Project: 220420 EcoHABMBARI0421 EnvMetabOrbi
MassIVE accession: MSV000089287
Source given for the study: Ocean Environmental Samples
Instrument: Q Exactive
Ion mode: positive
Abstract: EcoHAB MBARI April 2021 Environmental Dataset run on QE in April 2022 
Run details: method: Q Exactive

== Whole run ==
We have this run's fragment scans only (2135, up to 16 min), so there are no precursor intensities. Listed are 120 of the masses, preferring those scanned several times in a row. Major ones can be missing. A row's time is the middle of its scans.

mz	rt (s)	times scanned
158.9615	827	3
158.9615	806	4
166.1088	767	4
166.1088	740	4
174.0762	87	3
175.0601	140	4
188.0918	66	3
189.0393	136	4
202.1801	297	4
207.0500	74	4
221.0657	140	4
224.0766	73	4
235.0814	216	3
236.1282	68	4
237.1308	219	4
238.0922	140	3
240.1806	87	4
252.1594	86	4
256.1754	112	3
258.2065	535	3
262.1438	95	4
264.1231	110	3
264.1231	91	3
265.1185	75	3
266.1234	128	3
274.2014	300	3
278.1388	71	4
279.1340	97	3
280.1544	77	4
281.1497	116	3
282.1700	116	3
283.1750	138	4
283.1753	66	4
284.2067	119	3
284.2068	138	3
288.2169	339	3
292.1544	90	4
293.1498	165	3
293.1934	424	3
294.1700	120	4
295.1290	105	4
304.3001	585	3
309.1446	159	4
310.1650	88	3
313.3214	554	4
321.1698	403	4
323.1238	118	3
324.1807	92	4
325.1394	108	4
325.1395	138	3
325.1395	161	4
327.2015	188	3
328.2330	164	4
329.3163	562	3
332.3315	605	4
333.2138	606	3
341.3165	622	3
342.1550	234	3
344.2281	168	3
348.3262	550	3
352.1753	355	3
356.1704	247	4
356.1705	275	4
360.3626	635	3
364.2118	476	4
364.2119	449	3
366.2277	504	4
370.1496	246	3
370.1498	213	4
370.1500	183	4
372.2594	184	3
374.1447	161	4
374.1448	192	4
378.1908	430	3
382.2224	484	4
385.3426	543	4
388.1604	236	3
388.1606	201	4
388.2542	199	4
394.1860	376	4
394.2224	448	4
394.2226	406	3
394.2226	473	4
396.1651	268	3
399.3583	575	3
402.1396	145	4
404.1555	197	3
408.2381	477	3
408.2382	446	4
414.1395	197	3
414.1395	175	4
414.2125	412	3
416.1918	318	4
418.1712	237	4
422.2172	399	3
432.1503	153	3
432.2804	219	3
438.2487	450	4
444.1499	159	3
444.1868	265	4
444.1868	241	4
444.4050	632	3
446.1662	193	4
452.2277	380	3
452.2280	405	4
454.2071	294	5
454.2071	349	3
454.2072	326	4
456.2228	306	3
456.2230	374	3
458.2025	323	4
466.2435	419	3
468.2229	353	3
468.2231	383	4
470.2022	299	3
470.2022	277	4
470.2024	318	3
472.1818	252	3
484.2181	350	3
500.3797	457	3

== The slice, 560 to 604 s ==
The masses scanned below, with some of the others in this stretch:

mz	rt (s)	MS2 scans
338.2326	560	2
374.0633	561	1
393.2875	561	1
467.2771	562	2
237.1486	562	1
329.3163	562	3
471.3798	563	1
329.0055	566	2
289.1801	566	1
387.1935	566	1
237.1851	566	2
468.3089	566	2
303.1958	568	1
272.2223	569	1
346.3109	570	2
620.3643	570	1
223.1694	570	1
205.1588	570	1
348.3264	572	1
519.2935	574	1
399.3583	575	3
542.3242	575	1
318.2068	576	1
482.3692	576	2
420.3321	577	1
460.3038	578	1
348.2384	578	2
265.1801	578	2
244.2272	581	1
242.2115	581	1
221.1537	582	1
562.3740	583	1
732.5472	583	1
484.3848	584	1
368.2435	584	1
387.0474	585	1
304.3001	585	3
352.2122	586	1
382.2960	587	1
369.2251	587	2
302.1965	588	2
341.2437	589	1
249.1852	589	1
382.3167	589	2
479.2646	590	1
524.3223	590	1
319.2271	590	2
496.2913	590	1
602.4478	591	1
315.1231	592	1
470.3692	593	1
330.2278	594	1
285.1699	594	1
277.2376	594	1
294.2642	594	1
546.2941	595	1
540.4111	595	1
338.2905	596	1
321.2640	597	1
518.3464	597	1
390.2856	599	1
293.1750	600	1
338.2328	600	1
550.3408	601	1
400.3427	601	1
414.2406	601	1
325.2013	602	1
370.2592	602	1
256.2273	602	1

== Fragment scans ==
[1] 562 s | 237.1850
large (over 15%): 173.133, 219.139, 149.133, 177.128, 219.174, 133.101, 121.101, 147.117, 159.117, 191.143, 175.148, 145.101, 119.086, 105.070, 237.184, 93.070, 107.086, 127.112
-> Ion C15H25O2+, likely [M+H]+ of C15H24O2; structure open.
Peaks: m/z 93.070 C7H9+; m/z 105.070 C8H9+; m/z 107.086 C8H11+; m/z 119.086 C9H11+; m/z 121.101 C9H13+; m/z 127.112 C8H15O+; m/z 133.101 C10H13+; m/z 147.117 C11H15+ loss of C4H10O2; m/z 149.133 C11H17+ loss of C4H8O2; m/z 159.117 C12H15+; m/z 173.133 C13H17+; m/z 175.148 C13H19+ loss of C2H6O2; m/z 177.128 C12H17O+ loss of C3H8O; m/z 191.143 C13H19O+ loss of C2H6O; m/z 219.174 C15H23O+ loss of H2O; m/z 237.184 C15H25O2+ precursor

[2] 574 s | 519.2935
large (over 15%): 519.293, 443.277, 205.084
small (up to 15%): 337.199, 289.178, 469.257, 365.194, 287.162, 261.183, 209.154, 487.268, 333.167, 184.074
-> Best ion formula, uncertain: C27H44NaO8+.
Peaks: m/z 205.084 C10H14NaO3+; m/z 209.154 C13H21O2+; m/z 261.183 C15H26NaO2+; m/z 287.162 C16H24NaO3+; m/z 289.178 C16H26NaO3+; m/z 333.167 C17H26NaO5+; m/z 337.199 C17H30NaO5+; m/z 365.194 C18H30NaO6+; m/z 443.277 C25H40NaO5+ loss of C2H4O3; m/z 487.268 C26H40NaO7+ loss of CH4O; m/z 519.293 C27H44NaO8+ precursor

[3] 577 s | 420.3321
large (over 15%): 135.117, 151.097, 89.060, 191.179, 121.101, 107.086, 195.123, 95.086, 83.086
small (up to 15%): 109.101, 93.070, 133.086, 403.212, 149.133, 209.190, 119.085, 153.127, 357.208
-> Ion C22H46NO6+, likely [M+NH4]+ of C22H42O6; structure open.
Peaks: m/z 83.086 C6H11+; m/z 93.070 C7H9+; m/z 95.086 C7H11+; m/z 107.086 C8H11+; m/z 109.101 C8H13+; m/z 119.085 C9H11+; m/z 121.101 C9H13+; m/z 135.117 C10H15+; m/z 149.133 C11H17+; m/z 151.097 C6H15O4+; m/z 153.127 C10H17O+; m/z 191.179 C14H23+; m/z 195.123 C8H19O5+; m/z 209.190 C14H25O+

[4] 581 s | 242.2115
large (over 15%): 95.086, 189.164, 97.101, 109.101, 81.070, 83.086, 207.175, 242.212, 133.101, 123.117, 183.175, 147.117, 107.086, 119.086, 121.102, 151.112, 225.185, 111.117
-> Composition C14H28NO2+; not identified further.
Peaks: m/z 81.070 C6H9+; m/z 83.086 C6H11+; m/z 95.086 C7H11+; m/z 97.101 C7H13+; m/z 107.086 C8H11+; m/z 109.101 C8H13+; m/z 111.117 C8H15+; m/z 119.086 C9H11+; m/z 121.102 C9H13+; m/z 123.117 C9H15+; m/z 133.101 C10H13+; m/z 147.117 C11H15+; m/z 183.175 C12H23O+ loss of C2H5NO; m/z 189.164 C14H21+ loss of 2 H2O + NH3; m/z 207.175 C14H23O+ loss of H2O + NH3; m/z 225.185 C14H25O2+ loss of NH3; m/z 242.212 C14H28NO2+ precursor

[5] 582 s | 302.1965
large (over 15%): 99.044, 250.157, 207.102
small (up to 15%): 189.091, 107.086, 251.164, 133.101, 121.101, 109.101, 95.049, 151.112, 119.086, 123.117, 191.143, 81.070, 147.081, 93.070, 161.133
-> Ion C15H28NO5+, likely [M+NH4]+ of C15H24O5; structure open.
Peaks: m/z 95.049 C6H7O+; m/z 99.044 C5H7O2+; m/z 107.086 C8H11+; m/z 109.101 C8H13+; m/z 119.086 C9H11+; m/z 121.101 C9H13+; m/z 123.117 C9H15+; m/z 133.101 C10H13+; m/z 151.112 C10H15O+; m/z 189.091 C12H13O2+; m/z 191.143 C13H19O+; m/z 207.102 C12H15O3+; m/z 250.157 C15H22O3+•

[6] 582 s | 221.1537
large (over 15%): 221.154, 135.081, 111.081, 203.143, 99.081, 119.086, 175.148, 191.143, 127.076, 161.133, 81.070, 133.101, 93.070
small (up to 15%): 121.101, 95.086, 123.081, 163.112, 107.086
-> Composition C14H21O2+; not identified further.
Peaks: m/z 81.070 C6H9+; m/z 93.070 C7H9+; m/z 95.086 C7H11+; m/z 99.081 C6H11O+; m/z 107.086 C8H11+; m/z 111.081 C7H11O+; m/z 119.086 C9H11+; m/z 121.101 C9H13+; m/z 123.081 C8H11O+ loss of C6H10O; m/z 127.076 C7H11O2+ loss of C7H10; m/z 133.101 C10H13+ loss of C4H8O2; m/z 135.081 C9H11O+ loss of C5H10O; m/z 161.133 C12H17+ loss of C2H4O2; m/z 163.112 C11H15O+ loss of C3H6O; m/z 175.148 C13H19+ loss of CH2O2; m/z 191.143 C13H19O+ loss of CH2O; m/z 203.143 C14H19O+ loss of H2O; m/z 221.154 C14H21O2+ precursor

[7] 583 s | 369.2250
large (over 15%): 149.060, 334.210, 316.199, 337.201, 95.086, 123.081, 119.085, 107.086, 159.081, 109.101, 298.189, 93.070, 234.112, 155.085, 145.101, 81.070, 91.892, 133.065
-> Ion C18H34NaO6+, likely [M+Na]+ of C18H34O6; structure open. A better scan would help confirm this.
Peaks: m/z 81.070 C6H9+; m/z 93.070 C7H9+; m/z 95.086 C7H11+; m/z 107.086 C8H11+; m/z 109.101 C8H13+; m/z 119.085 C9H11+; m/z 123.081 C8H11O+; m/z 133.065 C9H9O+; m/z 145.101 C11H13+; m/z 149.060 C9H9O2+; m/z 155.085 C12H11+; m/z 159.081 C11H11O+

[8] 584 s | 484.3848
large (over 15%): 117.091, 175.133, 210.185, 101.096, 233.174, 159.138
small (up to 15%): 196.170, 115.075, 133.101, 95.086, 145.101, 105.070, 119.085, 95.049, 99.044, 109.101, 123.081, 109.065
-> Composition C24H54NO8+; not identified further. A better scan would help confirm this.
Peaks: m/z 95.049 C6H7O+; m/z 95.086 C7H11+; m/z 99.044 C5H7O2+; m/z 101.096 C6H13O+; m/z 105.070 C8H9+; m/z 109.065 C7H9O+; m/z 109.101 C8H13+; m/z 115.075 C6H11O2+; m/z 117.091 C6H13O2+; m/z 119.085 C9H11+; m/z 123.081 C8H11O+; m/z 133.101 C10H13+; m/z 145.101 C11H13+; m/z 159.138 C9H19O2+; m/z 175.133 C9H19O3+; m/z 196.170 C12H22NO+; m/z 210.185 C13H24NO+; m/z 233.174 C12H25O4+

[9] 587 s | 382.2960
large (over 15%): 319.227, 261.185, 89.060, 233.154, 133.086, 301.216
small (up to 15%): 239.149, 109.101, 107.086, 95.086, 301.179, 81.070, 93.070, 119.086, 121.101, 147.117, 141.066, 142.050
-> Ion C22H40NO4+, likely [M+NH4]+ of C22H36O4; structure open.
Peaks: m/z 81.070 C6H9+; m/z 93.070 C7H9+; m/z 95.086 C7H11+; m/z 107.086 C8H11+; m/z 109.101 C8H13+; m/z 119.086 C9H11+; m/z 121.101 C9H13+; m/z 147.117 C11H15+; m/z 301.216 C20H29O2+; m/z 319.227 C20H31O3+

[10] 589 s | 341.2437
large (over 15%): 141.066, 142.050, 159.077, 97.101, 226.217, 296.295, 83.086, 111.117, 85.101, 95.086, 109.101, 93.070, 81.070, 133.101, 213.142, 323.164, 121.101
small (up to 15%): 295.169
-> Best ion formula, uncertain: C18H33N2O4+.
Peaks: m/z 81.070 C6H9+; m/z 83.086 C6H11+; m/z 85.101 C6H13+; m/z 93.070 C7H9+; m/z 95.086 C7H11+; m/z 97.101 C7H13+; m/z 109.101 C8H13+; m/z 111.117 C8H15+; m/z 121.101 C9H13+; m/z 133.101 C10H13+; m/z 141.066 C6H9N2O2+; m/z 142.050 C6H8NO3+; m/z 159.077 C6H11N2O3+; m/z 226.217 C14H28NO+

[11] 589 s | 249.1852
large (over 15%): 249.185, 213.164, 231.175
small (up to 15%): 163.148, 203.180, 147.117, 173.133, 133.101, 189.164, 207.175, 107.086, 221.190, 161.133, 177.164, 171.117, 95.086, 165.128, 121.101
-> Composition C16H25O2+; not identified further.
Peaks: m/z 95.086 C7H11+; m/z 107.086 C8H11+; m/z 121.101 C9H13+; m/z 133.101 C10H13+; m/z 147.117 C11H15+; m/z 161.133 C12H17+ loss of C4H8O2; m/z 163.148 C12H19+ loss of C4H6O2; m/z 165.128 C11H17O+ loss of C5H8O; m/z 171.117 C13H15+; m/z 173.133 C13H17+ loss of C3H8O2; m/z 177.164 C13H21+ loss of C3H4O2; m/z 189.164 C14H21+ loss of C2H4O2; m/z 203.180 C15H23+ loss of CH2O2; m/z 207.175 C14H23O+ loss of C2H2O; m/z 213.164 C16H21+ loss of 2 H2O; m/z 221.190 C15H25O+ loss of CO; m/z 231.175 C16H23O+ loss of H2O; m/z 249.185 C16H25O2+ precursor

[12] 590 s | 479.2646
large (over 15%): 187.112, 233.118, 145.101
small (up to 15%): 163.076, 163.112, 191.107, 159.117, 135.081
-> Formula candidates: C26H39O8+, score 0.81. If C26H39O8+: fragments: 233.118 C14H17O3+, 191.107 C12H15O2+, 187.112 C13H15O+, 163.112 C11H15O+, 163.076 C10H11O2+, 159.117 C12H15+, 145.101 C11H13+, 135.081 C9H11O+. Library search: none.

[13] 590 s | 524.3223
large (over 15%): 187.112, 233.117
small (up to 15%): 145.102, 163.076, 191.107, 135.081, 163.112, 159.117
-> Best ion formula, uncertain: C28H46NO8+.
Peaks: m/z 135.081 C9H11O+; m/z 145.102 C11H13+; m/z 163.076 C10H11O2+; m/z 163.112 C11H15O+; m/z 187.112 C13H15O+; m/z 191.107 C12H15O2+; m/z 233.117 C14H17O3+

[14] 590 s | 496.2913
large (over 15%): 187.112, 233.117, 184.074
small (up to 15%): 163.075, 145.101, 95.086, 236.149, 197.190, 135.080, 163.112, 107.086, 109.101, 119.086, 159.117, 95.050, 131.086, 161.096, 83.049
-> Best ion formula, uncertain: C26H42NO8+.
Peaks: m/z 83.049 C5H7O+; m/z 95.050 C6H7O+; m/z 95.086 C7H11+; m/z 107.086 C8H11+; m/z 109.101 C8H13+; m/z 119.086 C9H11+; m/z 131.086 C10H11+; m/z 135.080 C9H11O+; m/z 145.101 C11H13+; m/z 159.117 C12H15+; m/z 161.096 C11H13O+; m/z 163.075 C10H11O2+; m/z 163.112 C11H15O+; m/z 187.112 C13H15O+; m/z 197.190 C13H25O+; m/z 233.117 C14H17O3+; m/z 236.149 C10H22NO5+

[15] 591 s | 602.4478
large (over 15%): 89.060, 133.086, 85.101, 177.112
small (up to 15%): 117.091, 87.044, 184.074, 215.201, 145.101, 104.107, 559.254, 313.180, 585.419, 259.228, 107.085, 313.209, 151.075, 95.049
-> Composition C29H64NO11+; not identified further. Class: Organooxygen compounds.
Peaks: m/z 85.101 C6H13+; m/z 87.044 C4H7O2+; m/z 89.060 C4H9O2+; m/z 95.049 C6H7O+; m/z 107.085 C8H11+; m/z 117.091 C6H13O2+; m/z 133.086 C6H13O3+; m/z 145.101 C11H13+; m/z 151.075 C9H11O2+; m/z 177.112 C8H17O4+; m/z 215.201 C13H27O2+; m/z 259.228 C15H31O3+; m/z 313.180 C20H25O3+; m/z 585.419 C29H61O11+ loss of NH3

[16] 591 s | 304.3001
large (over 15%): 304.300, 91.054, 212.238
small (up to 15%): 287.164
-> Benzododecinium, CCCCCCCCCCCC[N+](C)(C)Cc1ccccc1 or a close isomer (C21H38N, [M]+).
Peaks: m/z 91.054 C7H7+; m/z 212.238 C14H30N+ loss of C7H8; m/z 304.300 C21H38N+ precursor

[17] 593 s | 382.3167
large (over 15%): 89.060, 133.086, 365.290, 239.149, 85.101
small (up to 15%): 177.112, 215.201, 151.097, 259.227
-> Ion C19H44NO6+, likely [M+NH4]+ of C19H40O6; structure open.
Peaks: m/z 85.101 C6H13+; m/z 89.060 C4H9O2+; m/z 133.086 C6H13O3+; m/z 151.097 C6H15O4+; m/z 177.112 C8H17O4+; m/z 239.149 C10H23O6+; m/z 365.290 C19H41O6+ loss of NH3

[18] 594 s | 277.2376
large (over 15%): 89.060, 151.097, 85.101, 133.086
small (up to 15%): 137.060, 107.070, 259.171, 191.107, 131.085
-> [M+H]+ of C15H32O4, probably 2-[2-(2-nonoxyethoxy)ethoxy]ethanol, CCCCCCCCCOCCOCCOCCO.
Possible structures for C15H32O4 [M+H]+ (probability): 2-[2-(2-nonoxyethoxy)ethoxy]ethanol, CCCCCCCCCOCCOCCOCCO 0.71; 2-[2-[2-(2-methyloctoxy)ethoxy]ethoxy]ethanol, CCCCCCC(C)COCCOCCOCCO 0.03; not listed 0.26
Peaks: m/z 85.101 C6H13+; m/z 107.070 C4H11O3+; m/z 151.097 C6H15O4+

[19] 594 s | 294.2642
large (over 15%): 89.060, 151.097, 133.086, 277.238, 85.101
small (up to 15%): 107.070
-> Appears at about the same time as scan 18, and together they fit one molecule, C15H32O4, as [M+H]+ there and [M+NH4]+ here. That would make the ion C15H36NO4+.
Possible structures for C15H32O4 [M+NH4]+ (probability): 2-[2-(2-nonoxyethoxy)ethoxy]ethanol, CCCCCCCCCOCCOCCOCCO 0.45; 2-[2-[2-(7-methyloctoxy)ethoxy]ethoxy]ethanol, CC(C)CCCCCCOCCOCCOCCO 0.04; not listed 0.51
Peaks: m/z 85.101 C6H13+; m/z 107.070 C4H11O3+; m/z 151.097 C6H15O4+; m/z 277.238 C15H33O4+ loss of NH3

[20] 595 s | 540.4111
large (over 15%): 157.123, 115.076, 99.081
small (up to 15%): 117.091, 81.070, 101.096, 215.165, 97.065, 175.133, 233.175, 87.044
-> Ion C27H58NO9+, likely [M+NH4]+ of C27H54O9; structure open.
Possible structures for C27H54O9 [M+NH4]+ (probability): C=CCOCC(C)OCC(C)OCC(C)OCC(C)OCC(C)OCC(C)OCC(C)OCC(C)O (in silico) 0.20; not listed 0.80
Peaks: m/z 81.070 C6H9+; m/z 97.065 C6H9O+; m/z 99.081 C6H11O+; m/z 101.096 C6H13O+; m/z 115.076 C6H11O2+; m/z 117.091 C6H13O2+; m/z 157.123 C9H17O2+; m/z 175.133 C9H19O3+; m/z 215.165 C12H23O3+; m/z 233.175 C12H25O4+

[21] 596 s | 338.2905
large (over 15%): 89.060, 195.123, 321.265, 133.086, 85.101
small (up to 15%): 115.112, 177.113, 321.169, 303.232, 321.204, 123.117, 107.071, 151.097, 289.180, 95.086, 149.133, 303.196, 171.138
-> Ion C17H40NO5+, likely [M+NH4]+ of C17H36O5; structure open.
Possible structures for C17H36O5 [M+NH4]+ (probability): 2-[2-[2-(2-nonoxyethoxy)ethoxy]ethoxy]ethanol, CCCCCCCCCOCCOCCOCCOCCO 0.34; 2-[2-[2-[2-(7-methyloctoxy)ethoxy]ethoxy]ethoxy]ethanol, CC(C)CCCCCCOCCOCCOCCOCCO 0.06; not listed 0.60
Peaks: m/z 85.101 C6H13+; m/z 95.086 C7H11+; m/z 107.071 C4H11O3+; m/z 115.112 C7H15O+; m/z 123.117 C9H15+; m/z 149.133 C11H17+; m/z 151.097 C6H15O4+; m/z 171.138 C10H19O2+; m/z 195.123 C8H19O5+; m/z 321.265 C17H37O5+ loss of NH3

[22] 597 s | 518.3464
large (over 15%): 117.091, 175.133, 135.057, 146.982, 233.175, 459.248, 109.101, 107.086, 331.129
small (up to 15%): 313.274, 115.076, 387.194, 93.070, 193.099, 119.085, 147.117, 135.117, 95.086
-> Small ions: 147.117 C11H15+, 135.117 C10H15+, 119.085 C9H11+, 117.091 C6H13O2+, 115.076 C6H11O2+, 109.101 C8H13+, 107.086 C8H11+, 95.086 C7H11+, 93.070 C7H9+. Formula: undetermined. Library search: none.

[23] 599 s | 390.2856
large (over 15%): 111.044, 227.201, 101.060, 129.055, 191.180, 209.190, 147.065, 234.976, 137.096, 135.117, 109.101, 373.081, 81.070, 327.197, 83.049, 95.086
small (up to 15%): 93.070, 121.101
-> Ion C20H40NO6+, likely [M+NH4]+ of C20H36O6; structure open.
Peaks: m/z 81.070 C6H9+; m/z 83.049 C5H7O+; m/z 93.070 C7H9+; m/z 95.086 C7H11+; m/z 101.060 C5H9O2+; m/z 109.101 C8H13+; m/z 111.044 C6H7O2+; m/z 121.101 C9H13+; m/z 129.055 C6H9O3+; m/z 135.117 C10H15+; m/z 137.096 C9H13O+; m/z 147.065 C6H11O4+; m/z 191.180 C14H23+; m/z 209.190 C14H25O+; m/z 227.201 C14H27O2+

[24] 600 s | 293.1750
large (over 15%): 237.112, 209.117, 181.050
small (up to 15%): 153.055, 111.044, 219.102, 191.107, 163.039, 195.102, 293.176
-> Ion C17H25O4+, likely [M+H]+ of C17H24O4; structure open.
Peaks: m/z 111.044 C6H7O2+; m/z 153.055 C8H9O3+; m/z 163.039 C9H7O3+; m/z 181.050 C9H9O4+; m/z 191.107 C12H15O2+; m/z 209.117 C12H17O3+ loss of C5H8O; m/z 219.102 C13H15O3+ loss of C4H10O; m/z 237.112 C13H17O4+ loss of C4H8; m/z 293.176 C17H25O4+ precursor

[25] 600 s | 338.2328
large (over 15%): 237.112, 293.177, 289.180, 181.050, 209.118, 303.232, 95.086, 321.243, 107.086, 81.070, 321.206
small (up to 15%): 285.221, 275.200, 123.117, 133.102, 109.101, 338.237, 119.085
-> Best ion formula, uncertain: C19H32NO4+.
Peaks: m/z 81.070 C6H9+; m/z 95.086 C7H11+; m/z 107.086 C8H11+; m/z 109.101 C8H13+; m/z 119.085 C9H11+; m/z 123.117 C9H15+; m/z 133.102 C10H13+; m/z 181.050 C9H9O4+; m/z 209.118 C12H17O3+; m/z 237.112 C13H17O4+; m/z 275.200 C18H27O2+ loss of CH5NO2; m/z 289.180 C18H25O3+; m/z 321.206 C19H29O4+ loss of NH3; m/z 338.237 C19H32NO4+ precursor

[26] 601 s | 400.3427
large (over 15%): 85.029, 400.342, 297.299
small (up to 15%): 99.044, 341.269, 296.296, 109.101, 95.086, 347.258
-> [M+H]+ of CAR 16:0, C23H45NO4 (rule-based lipid annotation).
Peaks: m/z 85.029 C4H5O2+; m/z 99.044 C5H7O2+; m/z 341.269 C20H37O4+ loss of C3H9N; m/z 400.342 C23H46NO4+ precursor

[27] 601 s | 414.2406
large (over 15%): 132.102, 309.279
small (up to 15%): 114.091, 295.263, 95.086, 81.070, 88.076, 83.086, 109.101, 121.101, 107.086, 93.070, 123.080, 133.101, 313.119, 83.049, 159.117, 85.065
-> Small ions: 132.102 C6H14NO2+, 121.101 C9H13+, 114.091 C6H12NO+, 109.101 C8H13+, 107.086 C8H11+, 95.086 C7H11+, 88.076 C4H10NO+, 83.086 C6H11+, 81.070 C6H9+. Formula candidates: C21H37NO5P+, score 0.27. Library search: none.

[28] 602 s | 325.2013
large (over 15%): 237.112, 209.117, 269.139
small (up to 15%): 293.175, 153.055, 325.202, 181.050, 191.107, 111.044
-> Best ion formula, uncertain: C18H29O5+.
Peaks: m/z 111.044 C6H7O2+; m/z 153.055 C8H9O3+; m/z 181.050 C9H9O4+; m/z 191.107 C12H15O2+; m/z 209.117 C12H17O3+; m/z 237.112 C13H17O4+ loss of C5H12O; m/z 269.139 C14H21O5+ loss of C4H8; m/z 293.175 C17H25O4+ loss of CH4O; m/z 325.202 C18H29O5+ precursor

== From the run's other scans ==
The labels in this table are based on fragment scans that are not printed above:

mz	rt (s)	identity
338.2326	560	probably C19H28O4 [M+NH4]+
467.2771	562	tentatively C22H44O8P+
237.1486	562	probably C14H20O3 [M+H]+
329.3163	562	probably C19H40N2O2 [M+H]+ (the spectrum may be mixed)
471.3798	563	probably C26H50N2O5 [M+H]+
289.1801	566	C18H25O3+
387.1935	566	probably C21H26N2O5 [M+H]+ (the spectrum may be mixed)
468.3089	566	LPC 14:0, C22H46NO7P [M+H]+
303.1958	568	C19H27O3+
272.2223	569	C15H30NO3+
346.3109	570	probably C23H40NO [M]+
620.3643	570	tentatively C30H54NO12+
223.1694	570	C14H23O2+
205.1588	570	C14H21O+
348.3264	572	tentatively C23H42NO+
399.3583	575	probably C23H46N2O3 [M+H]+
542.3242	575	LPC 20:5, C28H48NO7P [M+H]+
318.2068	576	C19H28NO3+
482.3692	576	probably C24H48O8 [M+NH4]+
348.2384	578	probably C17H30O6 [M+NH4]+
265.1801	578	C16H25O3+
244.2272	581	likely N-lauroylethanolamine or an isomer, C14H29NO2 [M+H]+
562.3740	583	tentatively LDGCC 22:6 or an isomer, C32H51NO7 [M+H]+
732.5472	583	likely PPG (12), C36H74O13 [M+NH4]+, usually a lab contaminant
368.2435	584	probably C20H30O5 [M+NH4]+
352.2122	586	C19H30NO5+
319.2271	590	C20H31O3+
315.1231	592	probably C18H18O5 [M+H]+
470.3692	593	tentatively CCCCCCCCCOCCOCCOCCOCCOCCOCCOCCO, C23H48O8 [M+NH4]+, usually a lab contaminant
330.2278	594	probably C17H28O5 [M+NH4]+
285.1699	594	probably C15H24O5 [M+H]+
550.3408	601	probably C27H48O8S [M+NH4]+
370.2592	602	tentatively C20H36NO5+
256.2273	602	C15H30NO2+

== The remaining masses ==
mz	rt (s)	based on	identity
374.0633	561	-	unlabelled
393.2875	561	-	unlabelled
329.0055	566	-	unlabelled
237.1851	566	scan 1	probably C15H24O2 [M+H]+
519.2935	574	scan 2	tentatively C27H44NaO8+
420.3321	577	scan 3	probably C22H42O6 [M+NH4]+
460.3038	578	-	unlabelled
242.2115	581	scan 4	C14H28NO2+
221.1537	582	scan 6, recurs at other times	C14H21O2+ (perhaps background, or a peak's tail)
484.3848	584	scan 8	probably C24H54NO8+
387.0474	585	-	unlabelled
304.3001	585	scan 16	Benzododecinium or an isomer, C21H38N [M]+, usually a lab contaminant
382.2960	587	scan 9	probably C22H36O4 [M+NH4]+
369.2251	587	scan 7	probably C18H34O6 [M+Na]+
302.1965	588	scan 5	probably C15H24O5 [M+NH4]+
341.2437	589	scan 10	tentatively C18H33N2O4+
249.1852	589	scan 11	C16H25O2+
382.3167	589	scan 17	probably C19H40O6 [M+NH4]+, in a PEG-type series, so probably a contaminant
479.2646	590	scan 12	unlabelled
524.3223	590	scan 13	tentatively C28H46NO8+
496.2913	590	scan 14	tentatively C26H42NO8+
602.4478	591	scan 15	C29H64NO11+
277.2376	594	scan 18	likely 2-[2-(2-nonoxyethoxy)ethoxy]ethanol, C15H32O4 [M+H]+, usually a lab contaminant
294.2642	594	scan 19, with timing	probably [M+NH4]+ of the molecule that gives 277.2376 (likely 2-[2-(2-nonoxyethoxy)ethoxy]ethanol), usually a lab contaminant
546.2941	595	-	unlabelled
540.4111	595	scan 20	probably C27H54O9 [M+NH4]+
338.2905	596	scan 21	probably C17H36O5 [M+NH4]+, in a PEG-type series, so probably a contaminant
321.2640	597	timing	probably [M+H]+ of the molecule that gives 338.2905 (C17H36O5), in a PEG-type series, so probably a contaminant
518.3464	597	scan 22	unlabelled
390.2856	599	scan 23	probably C20H36O6 [M+NH4]+
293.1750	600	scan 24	probably C17H24O4 [M+H]+
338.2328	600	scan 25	tentatively C19H32NO4+
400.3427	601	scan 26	CAR 16:0, C23H45NO4 [M+H]+
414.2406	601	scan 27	unlabelled
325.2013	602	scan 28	tentatively C18H29O5+

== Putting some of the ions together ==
- At 594 s, 2 masses probably come from one molecule, likely 2-[2-(2-nonoxyethoxy)ethoxy]ethanol (C15H32O4), usually a lab contaminant: 277.2376 [M+H]+ and 294.2642 [M+NH4]+.
- At 596 s, 2 masses probably come from one molecule, C17H36O5, in a PEG-type series, so probably a contaminant: 338.2905 [M+NH4]+ and 321.2640 [M+H]+.